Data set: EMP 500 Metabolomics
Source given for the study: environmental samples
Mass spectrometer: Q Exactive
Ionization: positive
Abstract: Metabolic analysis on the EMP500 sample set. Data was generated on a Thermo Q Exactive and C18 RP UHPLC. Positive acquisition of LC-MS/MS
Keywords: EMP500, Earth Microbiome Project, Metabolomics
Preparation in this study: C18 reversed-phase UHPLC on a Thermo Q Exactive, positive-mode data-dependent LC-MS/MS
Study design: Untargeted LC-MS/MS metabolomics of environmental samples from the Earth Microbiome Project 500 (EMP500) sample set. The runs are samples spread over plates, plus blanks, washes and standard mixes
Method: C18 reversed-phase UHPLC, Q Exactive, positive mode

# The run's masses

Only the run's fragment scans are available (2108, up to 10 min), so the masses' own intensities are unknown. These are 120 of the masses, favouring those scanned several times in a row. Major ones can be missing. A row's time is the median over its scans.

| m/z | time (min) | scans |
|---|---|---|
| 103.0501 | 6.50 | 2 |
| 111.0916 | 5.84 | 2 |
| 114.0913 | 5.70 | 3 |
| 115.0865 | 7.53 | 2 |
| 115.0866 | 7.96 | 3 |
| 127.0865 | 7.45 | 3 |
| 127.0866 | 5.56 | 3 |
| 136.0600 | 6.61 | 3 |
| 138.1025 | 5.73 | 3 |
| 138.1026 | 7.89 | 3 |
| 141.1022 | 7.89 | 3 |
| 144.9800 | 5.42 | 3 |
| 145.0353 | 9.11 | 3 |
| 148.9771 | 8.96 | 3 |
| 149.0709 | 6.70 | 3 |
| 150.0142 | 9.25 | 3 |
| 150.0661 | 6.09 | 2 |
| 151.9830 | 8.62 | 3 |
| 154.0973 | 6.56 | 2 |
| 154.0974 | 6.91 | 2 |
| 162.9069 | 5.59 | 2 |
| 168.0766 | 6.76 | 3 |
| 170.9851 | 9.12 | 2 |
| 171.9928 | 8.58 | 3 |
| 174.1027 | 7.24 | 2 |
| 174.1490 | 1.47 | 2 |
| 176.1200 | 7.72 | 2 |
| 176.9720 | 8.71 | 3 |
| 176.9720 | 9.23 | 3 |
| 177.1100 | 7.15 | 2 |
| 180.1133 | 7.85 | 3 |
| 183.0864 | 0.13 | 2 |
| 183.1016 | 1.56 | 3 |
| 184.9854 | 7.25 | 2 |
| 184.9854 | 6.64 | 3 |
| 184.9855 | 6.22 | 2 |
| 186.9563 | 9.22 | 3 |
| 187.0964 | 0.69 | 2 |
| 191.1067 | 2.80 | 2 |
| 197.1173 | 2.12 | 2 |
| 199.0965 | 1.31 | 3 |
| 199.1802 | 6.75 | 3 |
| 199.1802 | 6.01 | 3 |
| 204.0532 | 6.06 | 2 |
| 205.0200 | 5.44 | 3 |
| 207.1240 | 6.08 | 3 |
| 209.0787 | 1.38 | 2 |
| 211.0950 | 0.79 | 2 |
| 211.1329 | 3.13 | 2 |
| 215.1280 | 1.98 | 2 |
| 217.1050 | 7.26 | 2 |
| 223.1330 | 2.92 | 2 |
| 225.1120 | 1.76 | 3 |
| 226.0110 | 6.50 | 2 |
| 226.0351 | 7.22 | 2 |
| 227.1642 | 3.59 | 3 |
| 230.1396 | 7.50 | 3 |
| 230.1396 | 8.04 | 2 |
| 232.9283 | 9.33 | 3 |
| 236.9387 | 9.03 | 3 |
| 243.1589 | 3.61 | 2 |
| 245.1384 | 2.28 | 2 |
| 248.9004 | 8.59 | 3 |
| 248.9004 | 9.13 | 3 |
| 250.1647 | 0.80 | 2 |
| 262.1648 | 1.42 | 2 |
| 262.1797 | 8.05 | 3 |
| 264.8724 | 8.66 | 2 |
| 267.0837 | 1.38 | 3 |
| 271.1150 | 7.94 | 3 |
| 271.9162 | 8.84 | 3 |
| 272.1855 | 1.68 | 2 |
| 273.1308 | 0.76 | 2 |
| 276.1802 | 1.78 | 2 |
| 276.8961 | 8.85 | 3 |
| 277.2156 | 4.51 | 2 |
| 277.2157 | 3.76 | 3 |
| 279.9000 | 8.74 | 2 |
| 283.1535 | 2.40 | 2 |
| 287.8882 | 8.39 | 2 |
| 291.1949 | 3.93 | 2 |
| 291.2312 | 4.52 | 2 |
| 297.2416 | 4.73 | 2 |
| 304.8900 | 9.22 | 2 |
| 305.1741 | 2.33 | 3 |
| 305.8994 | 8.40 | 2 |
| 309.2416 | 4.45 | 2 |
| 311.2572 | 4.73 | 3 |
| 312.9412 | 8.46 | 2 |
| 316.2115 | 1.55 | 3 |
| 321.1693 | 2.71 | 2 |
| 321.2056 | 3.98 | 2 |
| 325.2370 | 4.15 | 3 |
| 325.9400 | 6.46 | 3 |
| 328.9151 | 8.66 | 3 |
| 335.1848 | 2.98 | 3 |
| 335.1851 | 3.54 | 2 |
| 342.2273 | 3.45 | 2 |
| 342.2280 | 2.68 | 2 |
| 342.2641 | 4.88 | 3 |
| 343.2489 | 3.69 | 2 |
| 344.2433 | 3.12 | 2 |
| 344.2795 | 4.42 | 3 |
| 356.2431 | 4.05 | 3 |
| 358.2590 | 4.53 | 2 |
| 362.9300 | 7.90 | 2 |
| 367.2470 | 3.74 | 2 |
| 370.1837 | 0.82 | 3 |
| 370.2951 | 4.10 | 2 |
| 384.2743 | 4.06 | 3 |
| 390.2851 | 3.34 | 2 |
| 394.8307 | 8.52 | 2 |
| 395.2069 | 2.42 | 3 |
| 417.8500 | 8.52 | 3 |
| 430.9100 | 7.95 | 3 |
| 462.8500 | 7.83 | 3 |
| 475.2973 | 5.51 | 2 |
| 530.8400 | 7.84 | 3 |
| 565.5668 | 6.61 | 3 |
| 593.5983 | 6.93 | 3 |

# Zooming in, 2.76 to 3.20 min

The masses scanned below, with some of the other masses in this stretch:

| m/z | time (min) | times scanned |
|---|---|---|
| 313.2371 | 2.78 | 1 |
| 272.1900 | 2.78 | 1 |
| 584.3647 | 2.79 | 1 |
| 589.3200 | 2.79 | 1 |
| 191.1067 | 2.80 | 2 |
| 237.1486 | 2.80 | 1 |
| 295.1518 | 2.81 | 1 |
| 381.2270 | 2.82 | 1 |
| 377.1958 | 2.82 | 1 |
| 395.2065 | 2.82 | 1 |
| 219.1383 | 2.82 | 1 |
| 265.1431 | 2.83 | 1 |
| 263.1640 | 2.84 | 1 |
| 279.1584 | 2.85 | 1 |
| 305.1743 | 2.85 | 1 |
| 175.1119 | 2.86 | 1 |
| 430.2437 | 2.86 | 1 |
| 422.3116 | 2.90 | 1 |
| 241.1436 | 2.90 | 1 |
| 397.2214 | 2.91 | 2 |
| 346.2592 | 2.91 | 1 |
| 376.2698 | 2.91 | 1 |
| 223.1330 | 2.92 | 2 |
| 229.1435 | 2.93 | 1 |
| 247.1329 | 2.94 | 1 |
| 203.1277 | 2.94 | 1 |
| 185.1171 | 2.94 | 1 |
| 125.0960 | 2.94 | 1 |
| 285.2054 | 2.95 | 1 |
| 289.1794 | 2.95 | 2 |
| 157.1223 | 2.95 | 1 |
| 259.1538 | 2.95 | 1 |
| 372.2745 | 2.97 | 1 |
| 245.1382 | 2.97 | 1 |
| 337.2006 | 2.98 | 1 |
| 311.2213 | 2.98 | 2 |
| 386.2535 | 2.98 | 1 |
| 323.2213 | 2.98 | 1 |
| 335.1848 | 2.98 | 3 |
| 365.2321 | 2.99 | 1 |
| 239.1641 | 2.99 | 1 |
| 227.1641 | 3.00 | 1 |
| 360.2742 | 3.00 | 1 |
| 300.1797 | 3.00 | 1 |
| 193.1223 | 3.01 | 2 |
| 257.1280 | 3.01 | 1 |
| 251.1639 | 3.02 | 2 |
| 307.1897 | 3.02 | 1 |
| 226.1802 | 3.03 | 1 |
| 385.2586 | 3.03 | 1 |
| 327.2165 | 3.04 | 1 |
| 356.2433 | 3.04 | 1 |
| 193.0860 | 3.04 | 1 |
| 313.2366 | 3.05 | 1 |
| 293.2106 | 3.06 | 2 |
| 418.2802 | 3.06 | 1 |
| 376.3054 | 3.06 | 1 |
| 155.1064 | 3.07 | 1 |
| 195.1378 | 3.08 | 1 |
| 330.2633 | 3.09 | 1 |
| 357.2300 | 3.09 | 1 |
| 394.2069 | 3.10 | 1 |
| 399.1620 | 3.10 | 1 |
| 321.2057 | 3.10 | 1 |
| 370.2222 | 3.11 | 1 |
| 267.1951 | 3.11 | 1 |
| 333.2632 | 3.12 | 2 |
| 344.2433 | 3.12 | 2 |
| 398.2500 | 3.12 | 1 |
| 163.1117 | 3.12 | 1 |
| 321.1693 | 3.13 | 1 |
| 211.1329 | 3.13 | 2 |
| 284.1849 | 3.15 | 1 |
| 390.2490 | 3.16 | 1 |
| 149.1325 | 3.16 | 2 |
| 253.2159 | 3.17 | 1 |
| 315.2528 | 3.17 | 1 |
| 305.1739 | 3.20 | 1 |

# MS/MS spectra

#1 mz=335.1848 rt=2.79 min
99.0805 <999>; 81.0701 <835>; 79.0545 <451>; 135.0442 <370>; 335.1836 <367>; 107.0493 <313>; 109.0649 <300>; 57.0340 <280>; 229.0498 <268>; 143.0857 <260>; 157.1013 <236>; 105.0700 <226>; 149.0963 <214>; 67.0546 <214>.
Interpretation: Composition C19H27O5+; not identified further.
Fragment ions:
57.0340 C3H5O+
67.0546 C5H7+
79.0545 C6H7+
81.0701 C6H9+
99.0805 C6H11O+
105.0700 C8H9+
107.0493 C7H7O+
109.0649 C7H9O+
135.0442 C8H7O2+
143.0857 C11H11+
149.0963 C10H13O+
157.1013 C12H13+
335.1836 C19H27O5+ precursor

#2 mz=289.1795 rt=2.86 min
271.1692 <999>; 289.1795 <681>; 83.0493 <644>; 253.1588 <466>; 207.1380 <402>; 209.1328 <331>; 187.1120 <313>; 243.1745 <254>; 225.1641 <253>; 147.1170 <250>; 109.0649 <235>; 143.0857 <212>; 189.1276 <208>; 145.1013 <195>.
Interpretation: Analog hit: Testololactone | CC12CCC3C(CC=C4CC(=O)CCC43C)C1CCC(=O)O2 | [M+H]+ | delta -14.0157 | -CH2. Formula C18H24O3, [M+H]+. Treat the relationship as a lead only.
Fragment ions:
83.0493 C5H7O+
109.0649 C7H9O+
143.0857 C11H11+
145.1013 C11H13+
147.1170 C11H15+
189.1276 C13H17O+
207.1380 C13H19O2+ loss of C5H6O
209.1328 C16H17+
225.1641 C17H21+ loss of CH2O2 + H2O
243.1745 C17H23O+ loss of CH2O2
253.1588 C18H21O+ loss of 2 H2O
271.1692 C18H23O2+ loss of H2O
289.1795 C18H25O3+ precursor

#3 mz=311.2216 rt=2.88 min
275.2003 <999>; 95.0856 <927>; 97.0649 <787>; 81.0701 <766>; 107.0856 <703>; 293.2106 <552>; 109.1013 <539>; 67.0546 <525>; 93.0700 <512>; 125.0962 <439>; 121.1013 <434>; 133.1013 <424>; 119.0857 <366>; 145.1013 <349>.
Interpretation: Composition C18H31O4+; not identified further.
Fragment ions:
67.0546 C5H7+
81.0701 C6H9+
93.0700 C7H9+
95.0856 C7H11+
97.0649 C6H9O+
107.0856 C8H11+
109.1013 C8H13+
119.0857 C9H11+
121.1013 C9H13+
125.0962 C8H13O+
133.1013 C10H13+
145.1013 C11H13+
275.2003 C18H27O2+ loss of 2 H2O
293.2106 C18H29O3+ loss of H2O

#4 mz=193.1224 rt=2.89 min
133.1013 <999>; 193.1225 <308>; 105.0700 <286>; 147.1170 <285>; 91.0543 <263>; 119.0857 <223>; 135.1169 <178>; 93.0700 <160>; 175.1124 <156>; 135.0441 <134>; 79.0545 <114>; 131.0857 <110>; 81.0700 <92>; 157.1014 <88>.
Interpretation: Composition C12H17O2+; not identified further.
Fragment ions:
79.0545 C6H7+
81.0700 C6H9+
91.0543 C7H7+
93.0700 C7H9+
105.0700 C8H9+ loss of C4H8O2
119.0857 C9H11+ loss of C3H6O2
131.0857 C10H11+ loss of C2H6O2
133.1013 C10H13+ loss of C2H4O2
135.0441 C8H7O2+ loss of C4H10
135.1169 C10H15+ loss of C2H2O2
147.1170 C11H15+ loss of CH2O2
157.1014 C12H13+ loss of 2 H2O
175.1124 C12H15O+ loss of H2O
193.1225 C12H17O2+ precursor

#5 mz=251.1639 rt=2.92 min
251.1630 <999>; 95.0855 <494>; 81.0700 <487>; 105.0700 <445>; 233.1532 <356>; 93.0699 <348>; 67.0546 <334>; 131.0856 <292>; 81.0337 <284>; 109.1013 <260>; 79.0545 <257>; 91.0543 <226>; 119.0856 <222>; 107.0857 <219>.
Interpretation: Composition C15H23O3+; not identified further.
Fragment ions:
67.0546 C5H7+
79.0545 C6H7+
81.0337 C5H5O+
81.0700 C6H9+
91.0543 C7H7+
93.0699 C7H9+
95.0855 C7H11+
105.0700 C8H9+
107.0857 C8H11+
109.1013 C8H13+
119.0856 C9H11+
131.0856 C10H11+
233.1532 C15H21O2+ loss of H2O
251.1630 C15H23O3+ precursor

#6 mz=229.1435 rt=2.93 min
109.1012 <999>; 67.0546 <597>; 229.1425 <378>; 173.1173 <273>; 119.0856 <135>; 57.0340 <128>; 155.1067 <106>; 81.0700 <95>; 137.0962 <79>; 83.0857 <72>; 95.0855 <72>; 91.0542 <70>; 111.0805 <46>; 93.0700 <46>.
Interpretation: Composition C12H21O4+; not identified further.
Fragment ions:
57.0340 C3H5O+
67.0546 C5H7+
81.0700 C6H9+
83.0857 C6H11+
91.0542 C7H7+
93.0700 C7H9+
95.0855 C7H11+
109.1012 C8H13+
111.0805 C7H11O+
119.0856 C9H11+
137.0962 C9H13O+ loss of C3H8O3
155.1067 C9H15O2+ loss of C3H6O2
173.1173 C9H17O3+ loss of C3H4O
229.1425 C12H21O4+ precursor

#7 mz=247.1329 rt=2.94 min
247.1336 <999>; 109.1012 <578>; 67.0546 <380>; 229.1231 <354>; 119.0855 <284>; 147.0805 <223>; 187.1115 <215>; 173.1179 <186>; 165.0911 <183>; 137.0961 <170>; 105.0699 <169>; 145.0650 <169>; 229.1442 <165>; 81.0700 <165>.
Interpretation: Composition C15H19O3+; not identified further.
Fragment ions:
67.0546 C5H7+
81.0700 C6H9+
105.0699 C8H9+
109.1012 C8H13+
119.0855 C9H11+
137.0961 C9H13O+
145.0650 C10H9O+
147.0805 C10H11O+
165.0911 C10H13O2+ loss of C5H6O
187.1115 C13H15O+ loss of C2H4O2
229.1231 C15H17O2+ loss of H2O
247.1336 C15H19O3+ precursor

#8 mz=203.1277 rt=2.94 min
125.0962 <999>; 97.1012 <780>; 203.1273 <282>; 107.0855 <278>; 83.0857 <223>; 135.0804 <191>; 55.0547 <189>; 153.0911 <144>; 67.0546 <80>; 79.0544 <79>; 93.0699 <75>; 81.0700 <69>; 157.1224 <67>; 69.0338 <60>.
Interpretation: Ion C10H19O4+, likely [M+H]+ of C10H18O4; structure open.
Fragment ions:
55.0547 C4H7+
67.0546 C5H7+
69.0338 C4H5O+
79.0544 C6H7+
81.0700 C6H9+
83.0857 C6H11+
93.0699 C7H9+
97.1012 C7H13+
107.0855 C8H11+
125.0962 C8H13O+ loss of C2H6O3
135.0804 C9H11O+
153.0911 C9H13O2+
157.1224 C9H17O2+ loss of CH2O2
203.1273 C10H19O4+ precursor
Structure candidates for C10H18O4 [M+H]+, most likely first:
COC(=O)CCCCCCCC(=O)O 59%
Sebacic acid, O=C(O)CCCCCCCCC(=O)O 9%
none of these 32%

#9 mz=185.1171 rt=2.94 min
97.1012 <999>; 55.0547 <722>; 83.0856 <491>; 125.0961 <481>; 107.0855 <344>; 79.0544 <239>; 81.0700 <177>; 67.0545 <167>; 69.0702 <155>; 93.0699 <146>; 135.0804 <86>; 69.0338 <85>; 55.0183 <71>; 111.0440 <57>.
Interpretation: Comes out with scan 8, and together they fit one molecule, C10H18O4, as [M+H]+ there and [M+H-H2O]+ here. So this ion is probably C10H17O3+.
Fragment ions:
55.0183 C3H3O+
55.0547 C4H7+
67.0545 C5H7+
69.0338 C4H5O+
69.0702 C5H9+
79.0544 C6H7+
81.0700 C6H9+
83.0856 C6H11+
93.0699 C7H9+ loss of C3H8O3
97.1012 C7H13+ loss of C3H4O3
107.0855 C8H11+ loss of C2H6O3
125.0961 C8H13O+ loss of C2H4O2
135.0804 C9H11O+

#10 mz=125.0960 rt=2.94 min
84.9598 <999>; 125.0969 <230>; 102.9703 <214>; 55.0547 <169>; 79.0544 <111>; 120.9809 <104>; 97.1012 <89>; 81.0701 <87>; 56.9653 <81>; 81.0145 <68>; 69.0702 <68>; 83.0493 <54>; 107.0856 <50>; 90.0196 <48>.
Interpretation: Ion formula probably C8H13O+. Possibly formed in the source. Some main peaks are unassigned, so the spectrum may be mixed.

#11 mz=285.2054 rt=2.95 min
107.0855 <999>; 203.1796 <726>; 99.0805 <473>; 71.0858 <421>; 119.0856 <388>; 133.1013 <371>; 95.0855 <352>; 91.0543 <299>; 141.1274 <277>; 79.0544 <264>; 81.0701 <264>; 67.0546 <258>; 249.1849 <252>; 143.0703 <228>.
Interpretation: Ion C16H29O4+, likely [M+H]+ of C16H28O4; structure open.
Fragment ions:
67.0546 C5H7+
71.0858 C5H11+
79.0544 C6H7+
81.0701 C6H9+
91.0543 C7H7+
95.0855 C7H11+
99.0805 C6H11O+
107.0855 C8H11+
119.0856 C9H11+
133.1013 C10H13+
141.1274 C9H17O+
143.0703 C7H11O3+
203.1796 C15H23+
249.1849 C16H25O2+ loss of 2 H2O

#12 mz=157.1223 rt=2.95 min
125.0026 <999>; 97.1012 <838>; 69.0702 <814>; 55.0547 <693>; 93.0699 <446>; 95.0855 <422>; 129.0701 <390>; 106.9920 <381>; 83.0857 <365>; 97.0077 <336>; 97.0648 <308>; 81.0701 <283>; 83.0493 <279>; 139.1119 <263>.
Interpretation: Ion C9H17O2+, likely [M+H]+ of C9H16O2; structure open.
Fragment ions:
55.0547 C4H7+
69.0702 C5H9+ loss of C4H8O2
81.0701 C6H9+ loss of C3H8O2
83.0493 C5H7O+ loss of C4H10O
83.0857 C6H11+ loss of C3H6O2
93.0699 C7H9+
95.0855 C7H11+ loss of C2H6O2
97.0648 C6H9O+ loss of C3H8O
97.1012 C7H13+ loss of C2H4O2
139.1119 C9H15O+ loss of H2O

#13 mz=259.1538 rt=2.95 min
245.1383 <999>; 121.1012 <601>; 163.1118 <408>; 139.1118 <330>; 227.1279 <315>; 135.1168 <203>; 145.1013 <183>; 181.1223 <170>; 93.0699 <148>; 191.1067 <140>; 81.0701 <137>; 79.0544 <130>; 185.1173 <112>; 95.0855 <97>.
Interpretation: Ion C13H23O5+, likely [M+H]+ of C13H22O5; structure open.
Fragment ions:
79.0544 C6H7+
81.0701 C6H9+
93.0699 C7H9+
95.0855 C7H11+
121.1012 C9H13+
135.1168 C10H15+
139.1118 C9H15O+
145.1013 C11H13+
163.1118 C11H15O+
181.1223 C11H17O2+ loss of C2H6O3
185.1173 C10H17O3+ loss of C3H6O2
191.1067 C12H15O2+
227.1279 C12H19O4+ loss of CH4O
245.1383 C12H21O5+ loss of CH2

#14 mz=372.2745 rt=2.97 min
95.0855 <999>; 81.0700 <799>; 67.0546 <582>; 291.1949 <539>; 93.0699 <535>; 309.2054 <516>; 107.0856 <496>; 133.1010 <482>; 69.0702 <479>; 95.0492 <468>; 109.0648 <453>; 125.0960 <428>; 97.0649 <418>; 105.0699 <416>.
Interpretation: Ion C20H38NO5+, likely [M+NH4]+ of C20H34O5; structure open.
Fragment ions:
67.0546 C5H7+
69.0702 C5H9+
81.0700 C6H9+
93.0699 C7H9+
95.0492 C6H7O+
95.0855 C7H11+
97.0649 C6H9O+
105.0699 C8H9+
107.0856 C8H11+
109.0648 C7H9O+
125.0960 C8H13O+
133.1010 C10H13+
291.1949 C18H27O3+
309.2054 C18H29O4+
Structure candidates for C20H34O5 [M+NH4]+, most likely first:
CCOC(=O)CCCCCCCC1OC1CC1OC1CC1OC1CC 20%
none of these 80%

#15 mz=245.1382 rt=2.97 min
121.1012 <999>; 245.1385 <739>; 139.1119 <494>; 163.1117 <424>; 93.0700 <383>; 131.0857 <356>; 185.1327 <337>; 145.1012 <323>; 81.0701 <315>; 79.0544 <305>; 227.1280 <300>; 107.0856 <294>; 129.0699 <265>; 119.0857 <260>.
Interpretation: Ion C12H21O5+, likely [M+H]+ of C12H20O5; structure open.
Fragment ions:
79.0544 C6H7+
81.0701 C6H9+
93.0700 C7H9+
107.0856 C8H11+
119.0857 C9H11+
121.1012 C9H13+
129.0699 C10H9+
131.0857 C10H11+
139.1119 C9H15O+
145.1012 C11H13+
163.1117 C11H15O+
227.1280 C12H19O4+ loss of H2O
245.1385 C12H21O5+ precursor
Structure candidates for C12H20O5 [M+H]+, most likely first:
Pandangolide 1a, CC1CCCCCC(O)C(=O)C(O)CC(=O)O1 9%
6-[5-(carboxymethyl)oxolan-2-yl]hexanoic acid, O=C(O)CCCCCC1CCC(CC(=O)O)O1 5%
O=C(O)CCCCCCCC1OC(=O)CC1O 3%
none of these 83%

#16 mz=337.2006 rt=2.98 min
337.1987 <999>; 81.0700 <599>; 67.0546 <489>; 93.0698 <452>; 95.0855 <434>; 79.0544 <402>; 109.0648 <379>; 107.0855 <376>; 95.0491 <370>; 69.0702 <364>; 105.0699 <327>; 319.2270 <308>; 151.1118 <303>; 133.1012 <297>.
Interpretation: Composition C19H29O5+; not identified further.
Fragment ions:
67.0546 C5H7+
69.0702 C5H9+
79.0544 C6H7+
81.0700 C6H9+
93.0698 C7H9+
95.0491 C6H7O+
95.0855 C7H11+
105.0699 C8H9+
107.0855 C8H11+
109.0648 C7H9O+
133.1012 C10H13+
151.1118 C10H15O+
337.1987 C19H29O5+ precursor

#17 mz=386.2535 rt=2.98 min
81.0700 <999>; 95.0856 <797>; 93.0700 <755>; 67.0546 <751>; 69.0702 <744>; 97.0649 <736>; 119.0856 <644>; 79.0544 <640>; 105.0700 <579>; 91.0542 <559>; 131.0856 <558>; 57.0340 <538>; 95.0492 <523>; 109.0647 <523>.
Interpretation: Ion C20H36NO6+, likely [M+NH4]+ of C20H32O6; structure open.
Fragment ions:
57.0340 C3H5O+
67.0546 C5H7+
69.0702 C5H9+
79.0544 C6H7+
81.0700 C6H9+
91.0542 C7H7+
93.0700 C7H9+
95.0492 C6H7O+
95.0856 C7H11+
97.0649 C6H9O+
105.0700 C8H9+
109.0647 C7H9O+
119.0856 C9H11+
131.0856 C10H11+

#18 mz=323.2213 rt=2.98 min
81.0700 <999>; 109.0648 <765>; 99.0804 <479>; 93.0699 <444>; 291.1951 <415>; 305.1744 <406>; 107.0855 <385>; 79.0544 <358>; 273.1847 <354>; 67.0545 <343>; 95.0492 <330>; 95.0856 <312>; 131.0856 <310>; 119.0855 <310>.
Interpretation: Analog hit: FA 18:3;O2 | [M+H-H2O]+ | delta +30.0106 | +CH2O. That gives C19H31O4+. Treat the relationship as a lead only.
Fragment ions:
67.0545 C5H7+
79.0544 C6H7+
81.0700 C6H9+
93.0699 C7H9+
95.0492 C6H7O+
95.0856 C7H11+
99.0804 C6H11O+
107.0855 C8H11+
109.0648 C7H9O+
119.0855 C9H11+
131.0856 C10H11+

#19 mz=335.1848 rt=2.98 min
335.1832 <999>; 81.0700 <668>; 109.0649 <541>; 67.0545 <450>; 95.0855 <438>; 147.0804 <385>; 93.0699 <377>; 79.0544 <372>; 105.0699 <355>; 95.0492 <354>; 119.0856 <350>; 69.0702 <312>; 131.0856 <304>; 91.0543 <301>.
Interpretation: Ion C19H27O5+, likely [M+H]+ of C19H26O5; structure open.
Fragment ions:
67.0545 C5H7+
69.0702 C5H9+
79.0544 C6H7+
81.0700 C6H9+
91.0543 C7H7+
93.0699 C7H9+
95.0492 C6H7O+
95.0855 C7H11+
105.0699 C8H9+
109.0649 C7H9O+
119.0856 C9H11+
131.0856 C10H11+
147.0804 C10H11O+
335.1832 C19H27O5+ precursor

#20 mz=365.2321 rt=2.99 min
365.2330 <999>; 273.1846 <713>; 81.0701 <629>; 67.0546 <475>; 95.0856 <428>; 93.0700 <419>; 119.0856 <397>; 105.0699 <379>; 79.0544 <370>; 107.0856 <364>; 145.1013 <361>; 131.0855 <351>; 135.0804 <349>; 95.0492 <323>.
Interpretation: Composition C21H33O5+; not identified further.
Fragment ions:
67.0546 C5H7+
79.0544 C6H7+
81.0701 C6H9+
93.0700 C7H9+
95.0492 C6H7O+
95.0856 C7H11+
105.0699 C8H9+
107.0856 C8H11+
119.0856 C9H11+
131.0855 C10H11+
135.0804 C9H11O+
145.1013 C11H13+
273.1846 C18H25O2+ loss of C3H8O3
365.2330 C21H33O5+ precursor

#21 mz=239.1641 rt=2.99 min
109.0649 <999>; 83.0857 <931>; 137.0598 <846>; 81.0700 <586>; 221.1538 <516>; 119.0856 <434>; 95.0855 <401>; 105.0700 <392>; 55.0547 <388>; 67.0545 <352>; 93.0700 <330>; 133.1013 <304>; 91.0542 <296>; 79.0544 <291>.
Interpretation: Ion C14H23O3+, likely [M+H]+ of C14H22O3; structure open.
Fragment ions:
55.0547 C4H7+
67.0545 C5H7+
79.0544 C6H7+
81.0700 C6H9+
83.0857 C6H11+
91.0542 C7H7+
93.0700 C7H9+
95.0855 C7H11+
105.0700 C8H9+
109.0649 C7H9O+
119.0856 C9H11+
133.1013 C10H13+
137.0598 C8H9O2+
221.1538 C14H21O2+ loss of H2O

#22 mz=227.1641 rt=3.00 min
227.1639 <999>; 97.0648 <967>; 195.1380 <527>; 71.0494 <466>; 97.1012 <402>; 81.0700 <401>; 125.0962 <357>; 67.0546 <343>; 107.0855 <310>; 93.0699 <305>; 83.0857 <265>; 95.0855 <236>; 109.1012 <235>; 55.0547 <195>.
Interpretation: Composition C13H23O3+; not identified further.
Fragment ions:
55.0547 C4H7+
67.0546 C5H7+
71.0494 C4H7O+
81.0700 C6H9+
83.0857 C6H11+
93.0699 C7H9+
95.0855 C7H11+
97.0648 C6H9O+
97.1012 C7H13+
107.0855 C8H11+
109.1012 C8H13+
125.0962 C8H13O+
195.1380 C12H19O2+ loss of CH4O
227.1639 C13H23O3+ precursor

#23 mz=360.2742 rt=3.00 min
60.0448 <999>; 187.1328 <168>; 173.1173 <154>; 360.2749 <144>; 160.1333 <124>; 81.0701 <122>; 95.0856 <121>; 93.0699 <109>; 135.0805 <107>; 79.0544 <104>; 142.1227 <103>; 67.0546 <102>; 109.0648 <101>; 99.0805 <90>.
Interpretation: Ion C19H38NO5+, likely [M+H]+ of C19H37NO5; structure open. This scan alone may not settle the call.
Fragment ions:
60.0448 C2H6NO+
67.0546 C5H7+
79.0544 C6H7+
81.0701 C6H9+
93.0699 C7H9+
95.0856 C7H11+
99.0805 C6H11O+
109.0648 C7H9O+
135.0805 C9H11O+
142.1227 C8H16NO+
160.1333 C8H18NO2+
173.1173 C9H17O3+
187.1328 C10H19O3+
360.2749 C19H38NO5+ precursor

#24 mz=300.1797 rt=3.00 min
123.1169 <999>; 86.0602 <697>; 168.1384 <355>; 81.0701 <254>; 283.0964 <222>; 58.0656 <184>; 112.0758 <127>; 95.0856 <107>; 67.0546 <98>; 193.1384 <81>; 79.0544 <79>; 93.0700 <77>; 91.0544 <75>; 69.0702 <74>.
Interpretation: Ion formula probably C15H26NO5+.
Fragment ions:
58.0656 C3H8N+
67.0546 C5H7+
69.0702 C5H9+
79.0544 C6H7+
81.0701 C6H9+
86.0602 C4H8NO+
91.0544 C7H7+
93.0700 C7H9+
95.0856 C7H11+
112.0758 C6H10NO+
123.1169 C9H15+
168.1384 C10H18NO+

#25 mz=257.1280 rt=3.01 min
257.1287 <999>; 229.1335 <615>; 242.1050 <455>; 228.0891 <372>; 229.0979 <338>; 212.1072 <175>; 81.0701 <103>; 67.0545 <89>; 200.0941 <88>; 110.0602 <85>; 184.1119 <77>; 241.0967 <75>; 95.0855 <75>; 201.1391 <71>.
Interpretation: Composition C15H17N2O2+; not identified further.
Fragment ions:
67.0545 C5H7+
81.0701 C6H9+
95.0855 C7H11+
110.0602 C6H8NO+
184.1119 C13H14N+ loss of C2H3NO2
200.0941 C12H12N2O+•
201.1391 C13H17N2+ loss of C2O2
212.1072 C14H14NO+ loss of CH3NO
228.0891 C13H12N2O2+•
229.0979 C13H13N2O2+ loss of C2H4
229.1335 C14H17N2O+ loss of CO
241.0967 C14H13N2O2+ loss of CH4
242.1050 C14H14N2O2+•
257.1287 C15H17N2O2+ precursor

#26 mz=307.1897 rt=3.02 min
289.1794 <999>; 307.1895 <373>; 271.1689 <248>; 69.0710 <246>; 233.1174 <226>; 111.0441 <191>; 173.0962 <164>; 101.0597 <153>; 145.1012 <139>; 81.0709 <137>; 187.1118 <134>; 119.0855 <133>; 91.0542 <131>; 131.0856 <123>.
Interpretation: Elutes with scan 11, and the two masses fit one molecule, C16H28O4, as [M+H]+ there and [M+Na]+ here. Going by this scan only: Composition C18H27O4+; not identified further.
Fragment ions:
81.0709 C6H9+
91.0542 C7H7+
101.0597 C5H9O2+
111.0441 C6H7O2+
119.0855 C9H11+
131.0856 C10H11+
145.1012 C11H13+
173.0962 C12H13O+
187.1118 C13H15O+
233.1174 C14H17O3+ loss of C4H10O
271.1689 C18H23O2+ loss of 2 H2O
289.1794 C18H25O3+ loss of H2O
307.1895 C18H27O4+ precursor
Structure candidates for C18H26O4 [M+H]+, most likely first:
CCC=CCC1=C(C=CC(O)CCCCC(=O)O)CCC1=O 21%
CCC=CCC1=C(C=CC(O)CCCCC(=O)O)C(=O)CC1 10%
CCC=CCC(O)C=CC1=C(CCCCC(=O)O)CCC1=O 5%
none of these 64%

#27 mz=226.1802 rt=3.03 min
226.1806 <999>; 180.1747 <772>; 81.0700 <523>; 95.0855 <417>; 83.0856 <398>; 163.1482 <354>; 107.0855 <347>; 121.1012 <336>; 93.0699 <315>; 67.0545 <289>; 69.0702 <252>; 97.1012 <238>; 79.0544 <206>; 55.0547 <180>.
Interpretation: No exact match. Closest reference: FA 13:1;O2 ([M+H-H2O]+ 227.1642), shifted by -0.9840 (+HN -O). Ion formula C13H24NO2+. The link is tentative.
Fragment ions:
55.0547 C4H7+
67.0545 C5H7+
69.0702 C5H9+
79.0544 C6H7+
81.0700 C6H9+
83.0856 C6H11+
93.0699 C7H9+
95.0855 C7H11+
97.1012 C7H13+
107.0855 C8H11+
121.1012 C9H13+
163.1482 C12H19+ loss of CH5NO2
180.1747 C12H22N+ loss of CH2O2
226.1806 C13H24NO2+ precursor

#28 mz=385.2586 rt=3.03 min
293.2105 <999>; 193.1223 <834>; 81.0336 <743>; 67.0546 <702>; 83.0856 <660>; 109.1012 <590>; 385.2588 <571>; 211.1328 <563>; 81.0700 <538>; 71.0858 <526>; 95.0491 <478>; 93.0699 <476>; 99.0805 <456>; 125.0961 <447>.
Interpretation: Composition C21H37O6+; not identified further.
Fragment ions:
67.0546 C5H7+
71.0858 C5H11+
81.0336 C5H5O+
81.0700 C6H9+
83.0856 C6H11+
93.0699 C7H9+
95.0491 C6H7O+
99.0805 C6H11O+
109.1012 C8H13+
125.0961 C8H13O+
193.1223 C12H17O2+
211.1328 C12H19O3+
293.2105 C18H29O3+ loss of C3H8O3
385.2588 C21H37O6+ precursor

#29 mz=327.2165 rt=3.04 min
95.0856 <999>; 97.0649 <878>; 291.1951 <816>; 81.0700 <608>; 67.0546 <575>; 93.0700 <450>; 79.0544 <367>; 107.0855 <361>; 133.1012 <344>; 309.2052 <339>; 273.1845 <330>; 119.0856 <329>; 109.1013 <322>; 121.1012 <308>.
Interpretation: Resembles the [M+H-H2O]+ spectrum of FA 18:2;O3 (m/z 311.2217); the precursor differs by +O. Ion formula C18H31O5+. Likely change: an extra oxygen (hydroxylated or oxidized form). Treat the relationship as a lead only.
Fragment ions:
67.0546 C5H7+
79.0544 C6H7+
81.0700 C6H9+
93.0700 C7H9+
95.0856 C7H11+
97.0649 C6H9O+
107.0855 C8H11+
109.1013 C8H13+
119.0856 C9H11+
121.1012 C9H13+
133.1012 C10H13+
273.1845 C18H25O2+ loss of 3 H2O
291.1951 C18H27O3+ loss of 2 H2O
309.2052 C18H29O4+ loss of H2O

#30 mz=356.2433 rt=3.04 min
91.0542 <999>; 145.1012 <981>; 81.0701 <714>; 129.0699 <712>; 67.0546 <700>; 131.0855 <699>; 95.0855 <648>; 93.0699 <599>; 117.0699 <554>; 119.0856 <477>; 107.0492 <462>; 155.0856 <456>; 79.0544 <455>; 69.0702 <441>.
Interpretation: Ion formula probably C19H34NO5+.
Fragment ions:
67.0546 C5H7+
69.0702 C5H9+
79.0544 C6H7+
81.0701 C6H9+
91.0542 C7H7+
93.0699 C7H9+
95.0855 C7H11+
107.0492 C7H7O+
117.0699 C9H9+
119.0856 C9H11+
129.0699 C10H9+
131.0855 C10H11+
145.1012 C11H13+
155.0856 C12H11+

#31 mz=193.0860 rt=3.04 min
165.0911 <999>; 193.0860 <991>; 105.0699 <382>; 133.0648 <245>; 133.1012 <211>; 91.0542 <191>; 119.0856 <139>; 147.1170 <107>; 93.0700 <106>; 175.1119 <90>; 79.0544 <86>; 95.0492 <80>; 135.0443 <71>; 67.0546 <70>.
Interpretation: Composition C11H13O3+; not identified further.
Fragment ions:
67.0546 C5H7+
79.0544 C6H7+
91.0542 C7H7+
93.0700 C7H9+
95.0492 C6H7O+ loss of C5H6O2
105.0699 C8H9+ loss of C3H4O3
119.0856 C9H11+ loss of C2H2O3
133.0648 C9H9O+ loss of C2H4O2
135.0443 C8H7O2+ loss of C3H6O
165.0911 C10H13O2+ loss of CO
193.0860 C11H13O3+ precursor

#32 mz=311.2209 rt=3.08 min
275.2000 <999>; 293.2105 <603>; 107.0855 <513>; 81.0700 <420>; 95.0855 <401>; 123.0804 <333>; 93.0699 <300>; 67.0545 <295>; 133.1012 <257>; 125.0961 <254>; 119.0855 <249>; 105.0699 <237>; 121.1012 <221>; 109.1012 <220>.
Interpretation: Composition C18H31O4+; not identified further. Class: Fatty Acyls.
Fragment ions:
67.0545 C5H7+
81.0700 C6H9+
93.0699 C7H9+
95.0855 C7H11+
105.0699 C8H9+
107.0855 C8H11+
109.1012 C8H13+
119.0855 C9H11+
121.1012 C9H13+
123.0804 C8H11O+
125.0961 C8H13O+
133.1012 C10H13+
275.2000 C18H27O2+ loss of 2 H2O
293.2105 C18H29O3+ loss of H2O

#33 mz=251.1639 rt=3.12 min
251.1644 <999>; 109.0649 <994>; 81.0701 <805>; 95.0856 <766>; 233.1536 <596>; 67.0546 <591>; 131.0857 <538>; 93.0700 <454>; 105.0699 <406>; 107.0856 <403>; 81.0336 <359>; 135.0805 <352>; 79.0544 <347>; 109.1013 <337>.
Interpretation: Composition C15H23O3+; not identified further.
Fragment ions:
67.0546 C5H7+
79.0544 C6H7+
81.0336 C5H5O+
81.0701 C6H9+
93.0700 C7H9+
95.0856 C7H11+
105.0699 C8H9+
107.0856 C8H11+
109.0649 C7H9O+
109.1013 C8H13+
131.0857 C10H11+
135.0805 C9H11O+
233.1536 C15H21O2+ loss of H2O
251.1644 C15H23O3+ precursor

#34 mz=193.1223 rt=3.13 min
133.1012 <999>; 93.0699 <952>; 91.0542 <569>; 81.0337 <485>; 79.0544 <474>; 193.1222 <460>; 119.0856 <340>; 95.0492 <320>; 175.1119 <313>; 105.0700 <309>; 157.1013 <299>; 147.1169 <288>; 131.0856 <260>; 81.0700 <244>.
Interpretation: Composition C12H17O2+; not identified further.
Fragment ions:
79.0544 C6H7+
81.0337 C5H5O+
81.0700 C6H9+
91.0542 C7H7+
93.0699 C7H9+
95.0492 C6H7O+ loss of C6H10O
105.0700 C8H9+ loss of C4H8O2
119.0856 C9H11+ loss of C3H6O2
131.0856 C10H11+ loss of C2H6O2
133.1012 C10H13+ loss of C2H4O2
147.1169 C11H15+ loss of CH2O2
157.1013 C12H13+ loss of 2 H2O
175.1119 C12H15O+ loss of H2O
193.1222 C12H17O2+ precursor

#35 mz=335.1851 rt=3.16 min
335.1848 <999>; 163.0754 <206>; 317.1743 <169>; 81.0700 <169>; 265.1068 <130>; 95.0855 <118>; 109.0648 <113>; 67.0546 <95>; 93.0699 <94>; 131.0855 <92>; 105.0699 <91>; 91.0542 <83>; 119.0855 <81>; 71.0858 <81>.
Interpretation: Composition C19H27O5+; not identified further.
Fragment ions:
67.0546 C5H7+
71.0858 C5H11+
81.0700 C6H9+
91.0542 C7H7+
93.0699 C7H9+
95.0855 C7H11+
105.0699 C8H9+
109.0648 C7H9O+
119.0855 C9H11+
131.0855 C10H11+
163.0754 C10H11O2+
265.1068 C14H17O5+ loss of C5H10
317.1743 C19H25O4+ loss of H2O
335.1848 C19H27O5+ precursor

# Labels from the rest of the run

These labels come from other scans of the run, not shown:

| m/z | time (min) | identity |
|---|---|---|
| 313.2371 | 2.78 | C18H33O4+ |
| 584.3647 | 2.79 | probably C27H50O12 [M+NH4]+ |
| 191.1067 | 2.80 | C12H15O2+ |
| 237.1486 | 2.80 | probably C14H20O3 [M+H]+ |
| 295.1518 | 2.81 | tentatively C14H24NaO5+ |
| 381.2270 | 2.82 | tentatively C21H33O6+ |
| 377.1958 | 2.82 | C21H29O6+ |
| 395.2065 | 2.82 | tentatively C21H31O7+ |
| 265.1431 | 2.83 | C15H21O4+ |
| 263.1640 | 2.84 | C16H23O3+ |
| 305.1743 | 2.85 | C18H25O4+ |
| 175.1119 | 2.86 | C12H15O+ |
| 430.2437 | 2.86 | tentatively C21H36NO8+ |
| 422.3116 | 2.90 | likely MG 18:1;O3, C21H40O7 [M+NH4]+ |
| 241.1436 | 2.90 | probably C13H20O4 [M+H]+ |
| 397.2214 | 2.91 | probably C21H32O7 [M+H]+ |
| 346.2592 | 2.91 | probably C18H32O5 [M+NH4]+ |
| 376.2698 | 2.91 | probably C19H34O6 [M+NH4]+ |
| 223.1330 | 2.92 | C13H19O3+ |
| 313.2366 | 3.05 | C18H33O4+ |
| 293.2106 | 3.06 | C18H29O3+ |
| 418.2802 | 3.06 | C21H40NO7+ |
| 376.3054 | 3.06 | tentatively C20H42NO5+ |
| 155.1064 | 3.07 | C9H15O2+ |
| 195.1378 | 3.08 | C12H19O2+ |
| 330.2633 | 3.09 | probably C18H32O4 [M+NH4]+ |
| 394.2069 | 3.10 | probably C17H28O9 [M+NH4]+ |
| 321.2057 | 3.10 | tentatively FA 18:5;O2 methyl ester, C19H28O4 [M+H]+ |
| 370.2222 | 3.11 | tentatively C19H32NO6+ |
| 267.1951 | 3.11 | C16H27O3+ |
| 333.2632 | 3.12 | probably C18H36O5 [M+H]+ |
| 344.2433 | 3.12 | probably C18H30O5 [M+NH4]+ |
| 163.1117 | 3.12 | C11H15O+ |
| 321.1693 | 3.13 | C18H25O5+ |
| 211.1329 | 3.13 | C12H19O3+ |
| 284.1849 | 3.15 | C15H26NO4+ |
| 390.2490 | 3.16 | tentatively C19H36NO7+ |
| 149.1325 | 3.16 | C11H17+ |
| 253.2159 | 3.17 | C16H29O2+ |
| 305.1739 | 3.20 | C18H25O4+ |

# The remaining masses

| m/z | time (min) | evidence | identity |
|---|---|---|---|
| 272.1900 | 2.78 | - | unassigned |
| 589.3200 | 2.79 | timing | probably [M+Na]+ of the molecule that gives 584.3647 (C27H50O12) |
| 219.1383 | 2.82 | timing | probably [M+H-H2O]+ of the molecule that gives 237.1486 (C14H20O3) |
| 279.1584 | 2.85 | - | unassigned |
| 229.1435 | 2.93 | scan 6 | C12H21O4+ |
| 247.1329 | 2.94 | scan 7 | C15H19O3+ |
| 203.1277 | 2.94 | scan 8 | probably C10H18O4 [M+H]+ |
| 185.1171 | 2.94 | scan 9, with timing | probably [M+H-H2O]+ of the molecule that gives 203.1277 (C10H18O4) |
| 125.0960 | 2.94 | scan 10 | tentatively C8H13O+ (the spectrum may be mixed) |
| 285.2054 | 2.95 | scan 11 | probably C16H28O4 [M+H]+ |
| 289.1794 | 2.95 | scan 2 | probably C18H24O3 [M+H]+ |
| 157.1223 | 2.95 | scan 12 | probably C9H16O2 [M+H]+ |
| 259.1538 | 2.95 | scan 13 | probably C13H22O5 [M+H]+ |
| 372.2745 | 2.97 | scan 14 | probably C20H34O5 [M+NH4]+ |
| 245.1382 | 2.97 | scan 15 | probably C12H20O5 [M+H]+ |
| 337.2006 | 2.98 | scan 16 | C19H29O5+ |
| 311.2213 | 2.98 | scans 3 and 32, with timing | probably [M+H-H2O]+ of the molecule that gives 346.2592 (C18H32O5) |
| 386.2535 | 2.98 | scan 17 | probably C20H32O6 [M+NH4]+ |
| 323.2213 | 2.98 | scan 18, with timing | probably [M+H-2H2O]+ of the molecule that gives 376.2698 (C19H34O6) |
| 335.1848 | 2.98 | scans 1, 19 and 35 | probably C19H26O5 [M+H]+ |
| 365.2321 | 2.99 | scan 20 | C21H33O5+ |
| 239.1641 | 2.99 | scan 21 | probably C14H22O3 [M+H]+ |
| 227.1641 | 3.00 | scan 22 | C13H23O3+ |
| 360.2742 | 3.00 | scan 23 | probably C19H37NO5 [M+H]+ |
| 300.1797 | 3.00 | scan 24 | tentatively C15H26NO5+ |
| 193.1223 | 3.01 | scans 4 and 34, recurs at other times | C12H17O2+ (perhaps background, or a peak's tail) |
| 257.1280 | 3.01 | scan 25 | C15H17N2O2+ |
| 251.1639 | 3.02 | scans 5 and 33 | C15H23O3+ |
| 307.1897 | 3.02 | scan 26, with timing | C18H27O4+, though it may just be [M+Na]+ of the molecule that gives 285.2054 (C16H28O4) |
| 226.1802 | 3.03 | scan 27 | C13H24NO2+ |
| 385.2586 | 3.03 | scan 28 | C21H37O6+ |
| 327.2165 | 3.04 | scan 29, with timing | probably [M+H]+ of the molecule that gives 344.2433 (C18H30O5) |
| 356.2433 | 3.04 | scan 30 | tentatively C19H34NO5+ |
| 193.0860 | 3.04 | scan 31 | C11H13O3+ |
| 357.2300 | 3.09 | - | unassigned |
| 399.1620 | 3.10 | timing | probably [M+Na]+ of the molecule that gives 394.2069 (C17H28O9) |
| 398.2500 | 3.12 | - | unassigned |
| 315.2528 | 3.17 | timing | probably [M+H-H2O]+ of the molecule that gives 333.2632 (C18H36O5) |

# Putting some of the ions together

- At 2.79 min, 2 masses probably come from one molecule, C27H50O12: 584.3647 [M+NH4]+ and 589.3200 [M+Na]+.
- At 2.80 min, 2 masses probably come from one molecule, C14H20O3: 237.1486 [M+H]+ and 219.1383 [M+H-H2O]+.
- At 2.91 min, 2 masses probably come from one molecule, C18H32O5: 346.2592 [M+NH4]+ and 311.2213 [M+H-H2O]+.
- At 2.91 min, 2 masses probably come from one molecule, C19H34O6: 376.2698 [M+NH4]+ and 323.2213 [M+H-2H2O]+.
- At 2.94 min, 2 masses probably come from one molecule, C10H18O4: 203.1277 [M+H]+ and 185.1171 [M+H-H2O]+.
- At 3.10 min, 2 masses probably come from one molecule, C17H28O9: 394.2069 [M+NH4]+ and 399.1620 [M+Na]+.
- At 3.12 min, 2 masses probably come from one molecule, C18H36O5: 333.2632 [M+H]+ and 315.2528 [M+H-H2O]+.
- At 3.12 min, 2 masses probably come from one molecule, C18H30O5: 344.2433 [M+NH4]+ and 327.2165 [M+H]+.